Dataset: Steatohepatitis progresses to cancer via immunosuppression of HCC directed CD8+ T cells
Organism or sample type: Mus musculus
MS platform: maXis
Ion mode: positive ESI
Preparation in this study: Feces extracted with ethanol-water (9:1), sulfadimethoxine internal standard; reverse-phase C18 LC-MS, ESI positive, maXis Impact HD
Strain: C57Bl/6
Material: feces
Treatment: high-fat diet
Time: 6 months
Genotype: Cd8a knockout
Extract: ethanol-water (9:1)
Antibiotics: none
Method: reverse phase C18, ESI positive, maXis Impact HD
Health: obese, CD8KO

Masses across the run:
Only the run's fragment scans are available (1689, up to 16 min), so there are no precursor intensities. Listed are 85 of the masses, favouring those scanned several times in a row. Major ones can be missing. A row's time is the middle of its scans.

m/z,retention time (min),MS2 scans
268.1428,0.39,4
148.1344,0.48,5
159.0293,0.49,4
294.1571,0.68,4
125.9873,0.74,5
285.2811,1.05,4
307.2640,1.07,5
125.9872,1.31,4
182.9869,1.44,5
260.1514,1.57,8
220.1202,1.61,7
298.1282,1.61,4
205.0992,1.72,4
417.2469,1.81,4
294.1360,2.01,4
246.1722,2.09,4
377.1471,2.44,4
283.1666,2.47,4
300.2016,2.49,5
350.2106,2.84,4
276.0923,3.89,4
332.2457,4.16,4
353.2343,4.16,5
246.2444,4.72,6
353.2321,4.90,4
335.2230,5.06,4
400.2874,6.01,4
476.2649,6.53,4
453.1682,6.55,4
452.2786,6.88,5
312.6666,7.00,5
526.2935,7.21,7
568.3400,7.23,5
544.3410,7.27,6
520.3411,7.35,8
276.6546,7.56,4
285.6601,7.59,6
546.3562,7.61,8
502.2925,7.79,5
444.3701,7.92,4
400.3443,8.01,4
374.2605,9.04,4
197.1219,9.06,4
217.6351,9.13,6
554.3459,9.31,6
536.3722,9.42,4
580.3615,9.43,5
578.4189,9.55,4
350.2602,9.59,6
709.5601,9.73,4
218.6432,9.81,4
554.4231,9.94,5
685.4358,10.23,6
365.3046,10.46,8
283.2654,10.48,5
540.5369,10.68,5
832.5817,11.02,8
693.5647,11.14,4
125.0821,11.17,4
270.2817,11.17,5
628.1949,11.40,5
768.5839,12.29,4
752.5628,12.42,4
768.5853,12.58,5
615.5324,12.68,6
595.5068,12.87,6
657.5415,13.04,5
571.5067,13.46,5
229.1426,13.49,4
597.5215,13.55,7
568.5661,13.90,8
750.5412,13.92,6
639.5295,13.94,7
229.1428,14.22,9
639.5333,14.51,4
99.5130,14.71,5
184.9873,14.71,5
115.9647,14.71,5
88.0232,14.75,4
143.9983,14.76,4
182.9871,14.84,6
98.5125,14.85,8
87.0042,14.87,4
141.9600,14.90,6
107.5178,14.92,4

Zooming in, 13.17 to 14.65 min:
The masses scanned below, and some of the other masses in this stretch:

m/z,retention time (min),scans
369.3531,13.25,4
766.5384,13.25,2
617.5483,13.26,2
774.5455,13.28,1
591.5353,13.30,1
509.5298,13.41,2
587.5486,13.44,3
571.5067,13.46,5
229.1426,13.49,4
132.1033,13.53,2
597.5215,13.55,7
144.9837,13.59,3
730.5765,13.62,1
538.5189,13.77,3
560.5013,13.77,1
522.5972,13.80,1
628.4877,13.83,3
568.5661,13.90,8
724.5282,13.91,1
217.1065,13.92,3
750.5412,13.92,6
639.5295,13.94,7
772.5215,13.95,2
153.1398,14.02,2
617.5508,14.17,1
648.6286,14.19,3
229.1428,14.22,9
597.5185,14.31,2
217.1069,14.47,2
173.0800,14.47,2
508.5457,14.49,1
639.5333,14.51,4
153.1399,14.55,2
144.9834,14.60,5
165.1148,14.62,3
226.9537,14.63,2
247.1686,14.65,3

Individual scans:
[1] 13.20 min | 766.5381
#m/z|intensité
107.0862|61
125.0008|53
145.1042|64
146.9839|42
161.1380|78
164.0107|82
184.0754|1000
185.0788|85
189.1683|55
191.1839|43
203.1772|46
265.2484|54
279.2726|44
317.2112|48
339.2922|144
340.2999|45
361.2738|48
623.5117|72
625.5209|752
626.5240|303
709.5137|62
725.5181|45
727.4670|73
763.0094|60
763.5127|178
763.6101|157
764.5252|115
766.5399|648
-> Ion formula C43H77NO8P+; adduct and structure open. Likely class: Glycerophospholipids.
Annotated peaks:
  107.0862: C8H11+
  125.0008: C2H6O4P+
  146.9839: C4H4O4P+
  164.0107: C4H7NO4P+
  279.2726: C19H35O+
  317.2112: C20H29O3+
  339.2922: C21H39O3+
  340.2999: C24H38N+
  361.2738: C23H37O3+
  709.5137: C41H74O7P+ loss of C2H3NO
  725.5181: C41H74O8P+ loss of C2H3N
  766.5399: C43H77NO8P+ (precursor)

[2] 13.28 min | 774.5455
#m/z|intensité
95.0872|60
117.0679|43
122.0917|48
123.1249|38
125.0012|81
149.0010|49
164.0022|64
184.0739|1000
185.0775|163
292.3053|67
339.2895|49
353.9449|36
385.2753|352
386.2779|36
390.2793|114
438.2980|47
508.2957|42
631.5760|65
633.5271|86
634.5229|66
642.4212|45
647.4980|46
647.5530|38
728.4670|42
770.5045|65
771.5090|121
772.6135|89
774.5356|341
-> Tentative composition C45H77NO7P+. Likely class: Glycerophospholipids.
Annotated peaks:
  95.0872: C7H11+
  125.0012: C2H6O4P+
  149.0010: C4H6O4P+
  184.0739: C5H15NO4P+
  339.2895: C21H39O3+
  631.5760: C41H75O4+ loss of C4H2NO3P
  633.5271: C43H69O3+ loss of C2H8NO4P

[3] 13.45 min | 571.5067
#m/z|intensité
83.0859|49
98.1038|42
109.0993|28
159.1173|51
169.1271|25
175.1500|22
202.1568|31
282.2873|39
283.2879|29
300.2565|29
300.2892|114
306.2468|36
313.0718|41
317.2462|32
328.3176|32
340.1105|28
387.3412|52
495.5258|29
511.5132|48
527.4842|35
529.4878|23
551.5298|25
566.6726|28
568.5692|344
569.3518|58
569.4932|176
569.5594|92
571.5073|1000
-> Tentative composition C33H67N2O5+. This ion alone may not settle the call.

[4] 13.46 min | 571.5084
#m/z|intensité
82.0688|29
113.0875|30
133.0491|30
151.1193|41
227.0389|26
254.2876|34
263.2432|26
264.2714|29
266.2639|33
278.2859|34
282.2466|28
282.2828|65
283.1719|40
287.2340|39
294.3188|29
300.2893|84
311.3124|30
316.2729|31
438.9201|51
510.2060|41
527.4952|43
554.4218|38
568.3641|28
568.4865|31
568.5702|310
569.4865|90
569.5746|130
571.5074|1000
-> Tentative composition C33H67N2O5+. This ion alone may not settle the call.

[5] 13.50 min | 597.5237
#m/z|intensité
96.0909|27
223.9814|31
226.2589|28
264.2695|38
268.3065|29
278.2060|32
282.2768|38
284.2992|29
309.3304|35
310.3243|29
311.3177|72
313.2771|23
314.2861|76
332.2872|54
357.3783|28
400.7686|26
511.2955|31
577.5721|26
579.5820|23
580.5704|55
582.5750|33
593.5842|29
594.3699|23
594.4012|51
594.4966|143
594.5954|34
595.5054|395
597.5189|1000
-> Tentative formulas, best first: C35H69N2O5+ 0.12. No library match.

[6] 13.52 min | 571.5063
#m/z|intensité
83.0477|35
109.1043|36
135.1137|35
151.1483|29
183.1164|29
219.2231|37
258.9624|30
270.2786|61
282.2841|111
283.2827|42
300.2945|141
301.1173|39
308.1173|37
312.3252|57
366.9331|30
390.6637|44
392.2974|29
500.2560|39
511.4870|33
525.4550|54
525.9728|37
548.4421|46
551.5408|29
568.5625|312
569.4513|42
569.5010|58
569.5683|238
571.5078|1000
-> Tentative composition C33H67N2O5+. This ion alone may not settle the call.

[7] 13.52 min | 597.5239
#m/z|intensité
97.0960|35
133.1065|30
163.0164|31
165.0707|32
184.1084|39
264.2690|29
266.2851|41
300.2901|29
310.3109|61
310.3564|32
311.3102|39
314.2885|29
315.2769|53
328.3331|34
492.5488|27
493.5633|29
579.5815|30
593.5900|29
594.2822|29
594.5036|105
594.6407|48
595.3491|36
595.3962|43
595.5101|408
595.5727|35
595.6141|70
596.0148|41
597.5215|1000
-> Tentative formulas, best first: C35H69N2O5+ 0.09. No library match.

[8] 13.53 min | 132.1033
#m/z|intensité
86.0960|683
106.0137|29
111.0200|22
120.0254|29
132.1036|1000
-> C6H14NO2+; most likely C6H13NO2 as [M+H]+. No structure assigned. Likely class: Carboxylic acids and derivatives.
Possible structures for C6H13NO2 [M+H]+ (probability):
  Isoleucine, CCC(C)C(N)C(=O)O 0.27
  Leucine, CC(C)CC(N)C(=O)O 0.05
  something else 0.68
Annotated peaks:
  86.0960: C5H12N+ loss of CH2O2
  132.1036: C6H14NO2+ (precursor)

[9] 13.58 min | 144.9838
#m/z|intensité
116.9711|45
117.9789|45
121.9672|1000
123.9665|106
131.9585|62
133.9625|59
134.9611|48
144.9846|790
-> Tentative composition C5H2N2NaS+. This scan alone may not settle the call. Some main peaks are unassigned, so the spectrum may be mixed.

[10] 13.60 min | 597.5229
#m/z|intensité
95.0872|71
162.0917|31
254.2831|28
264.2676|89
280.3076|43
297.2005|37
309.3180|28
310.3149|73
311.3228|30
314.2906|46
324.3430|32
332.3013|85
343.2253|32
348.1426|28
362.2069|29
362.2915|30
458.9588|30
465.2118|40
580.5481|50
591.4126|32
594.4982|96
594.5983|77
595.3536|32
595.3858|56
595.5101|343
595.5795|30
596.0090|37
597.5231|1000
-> Fragments with one fitting formula: 95.0872 C7H11+. Tentative formulas, best first: C35H69N2O5+ 0.11. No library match.

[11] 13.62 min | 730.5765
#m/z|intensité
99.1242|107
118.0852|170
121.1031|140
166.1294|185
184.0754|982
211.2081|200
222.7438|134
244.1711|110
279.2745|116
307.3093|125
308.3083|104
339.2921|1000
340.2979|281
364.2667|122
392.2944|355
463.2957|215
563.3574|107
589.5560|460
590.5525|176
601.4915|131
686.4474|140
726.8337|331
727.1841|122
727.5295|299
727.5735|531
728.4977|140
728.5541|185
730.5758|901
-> Tentative composition C41H81NO7P+. Likely class: Glycerophospholipids.
Annotated peaks:
  121.1031: C9H13+
  211.2081: C14H27O+
  244.1711: C16H22NO+
  339.2921: C21H39O3+
  589.5560: C39H73O3+ loss of C2H8NO4P
  730.5758: C41H81NO7P+ (precursor)

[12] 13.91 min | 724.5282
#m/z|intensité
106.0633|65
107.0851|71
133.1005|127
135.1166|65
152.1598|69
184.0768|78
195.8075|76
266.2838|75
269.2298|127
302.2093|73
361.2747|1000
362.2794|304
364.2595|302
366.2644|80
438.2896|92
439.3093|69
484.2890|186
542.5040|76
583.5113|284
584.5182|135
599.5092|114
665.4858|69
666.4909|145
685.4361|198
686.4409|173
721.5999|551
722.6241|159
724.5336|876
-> Ion formula C41H75NO7P+; adduct and structure open. Likely class: Glycerophospholipids.
Annotated peaks:
  107.0851: C8H11+
  133.1005: C10H13+
  135.1166: C10H15+
  184.0768: C12H10NO+
  266.2838: C18H36N+
  269.2298: C20H29+
  361.2747: C23H37O3+
  364.2595: C18H39NO4P+
  484.2890: C25H43NO6P+
  583.5113: C39H67O3+ loss of C2H8NO4P
  584.5182: C35H71NO3P+ loss of C6H4O4
  599.5092: C39H67O4+ loss of C2H8NO3P
  666.4909: C38H69NO6P+ loss of C3H6O
  724.5336: C41H75NO7P+ (precursor)

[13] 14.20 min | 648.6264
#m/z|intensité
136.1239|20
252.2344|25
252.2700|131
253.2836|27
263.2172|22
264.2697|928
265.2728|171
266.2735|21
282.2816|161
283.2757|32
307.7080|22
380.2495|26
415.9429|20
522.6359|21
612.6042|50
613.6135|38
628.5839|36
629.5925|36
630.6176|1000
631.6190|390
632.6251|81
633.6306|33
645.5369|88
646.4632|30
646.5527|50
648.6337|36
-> C42H82NO3+; most likely C42H81NO3 as [M+H]+. No structure assigned. Likely class: Sphingolipids.
Annotated peaks:
  252.2700: C17H34N+
  264.2697: C18H34N+
  282.2816: C18H36NO+
  630.6176: C42H80NO2+ loss of H2O
  648.6337: C42H82NO3+ (precursor)

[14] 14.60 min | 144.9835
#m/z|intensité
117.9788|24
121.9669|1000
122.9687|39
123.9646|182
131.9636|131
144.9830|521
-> Likely inorganic or metal-containing ion.

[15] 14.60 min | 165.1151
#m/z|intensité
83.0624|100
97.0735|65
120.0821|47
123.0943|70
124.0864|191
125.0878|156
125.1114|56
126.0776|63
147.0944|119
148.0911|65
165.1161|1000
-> Ion formula C8H13N4+; adduct and structure open. This scan alone may not settle the call.

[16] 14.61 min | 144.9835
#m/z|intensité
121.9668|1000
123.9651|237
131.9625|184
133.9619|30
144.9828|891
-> Tentative composition C5H2N2NaS+. This scan alone may not settle the call. Some main peaks are unassigned, so the spectrum may be mixed.

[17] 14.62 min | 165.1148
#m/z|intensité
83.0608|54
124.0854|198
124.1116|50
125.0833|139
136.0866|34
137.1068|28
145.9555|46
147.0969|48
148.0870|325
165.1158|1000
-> Ion formula C8H13N4+; adduct and structure open.
Annotated peaks:
  83.0608: C4H7N2+ loss of C4H6N2
  125.0833: C5H9N4+ loss of C3H4
  136.0866: C7H10N3+ loss of CH3N
  148.0870: C8H10N3+ loss of NH3
  165.1158: C8H13N4+ (precursor)

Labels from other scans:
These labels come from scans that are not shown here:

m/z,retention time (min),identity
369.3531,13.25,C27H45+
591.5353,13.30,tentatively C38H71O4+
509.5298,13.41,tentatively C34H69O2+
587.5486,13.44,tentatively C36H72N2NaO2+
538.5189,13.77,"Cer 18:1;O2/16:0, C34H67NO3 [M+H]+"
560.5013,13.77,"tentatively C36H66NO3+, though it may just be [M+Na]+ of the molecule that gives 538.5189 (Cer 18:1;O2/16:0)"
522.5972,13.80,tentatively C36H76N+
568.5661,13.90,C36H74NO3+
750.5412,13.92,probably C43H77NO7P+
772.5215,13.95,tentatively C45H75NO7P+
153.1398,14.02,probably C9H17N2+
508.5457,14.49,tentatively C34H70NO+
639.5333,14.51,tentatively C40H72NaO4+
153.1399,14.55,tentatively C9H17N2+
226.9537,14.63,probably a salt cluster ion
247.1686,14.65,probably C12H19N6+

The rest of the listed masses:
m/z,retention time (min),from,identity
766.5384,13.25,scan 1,C43H77NO8P+
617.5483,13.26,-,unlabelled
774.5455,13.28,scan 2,tentatively C45H77NO7P+
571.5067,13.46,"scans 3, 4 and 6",tentatively C33H67N2O5+
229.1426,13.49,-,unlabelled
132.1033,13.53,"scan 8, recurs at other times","probably C6H13NO2 [M+H]+ (perhaps background, or a peak's tail)"
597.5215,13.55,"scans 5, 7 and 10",unlabelled
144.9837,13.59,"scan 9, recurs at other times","tentatively C5H2N2NaS+ (the spectrum may be mixed) (perhaps background, or a peak's tail)"
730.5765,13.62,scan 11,tentatively C41H81NO7P+
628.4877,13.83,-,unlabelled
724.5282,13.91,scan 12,C41H75NO7P+
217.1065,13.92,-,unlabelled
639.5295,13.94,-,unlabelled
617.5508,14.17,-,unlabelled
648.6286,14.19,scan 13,probably C42H81NO3 [M+H]+
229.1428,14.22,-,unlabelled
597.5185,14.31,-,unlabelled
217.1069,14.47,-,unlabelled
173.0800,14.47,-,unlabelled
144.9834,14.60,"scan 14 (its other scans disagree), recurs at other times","probably an inorganic or metal-containing ion (perhaps background, or a peak's tail)"
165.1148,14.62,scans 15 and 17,probably C8H13N4+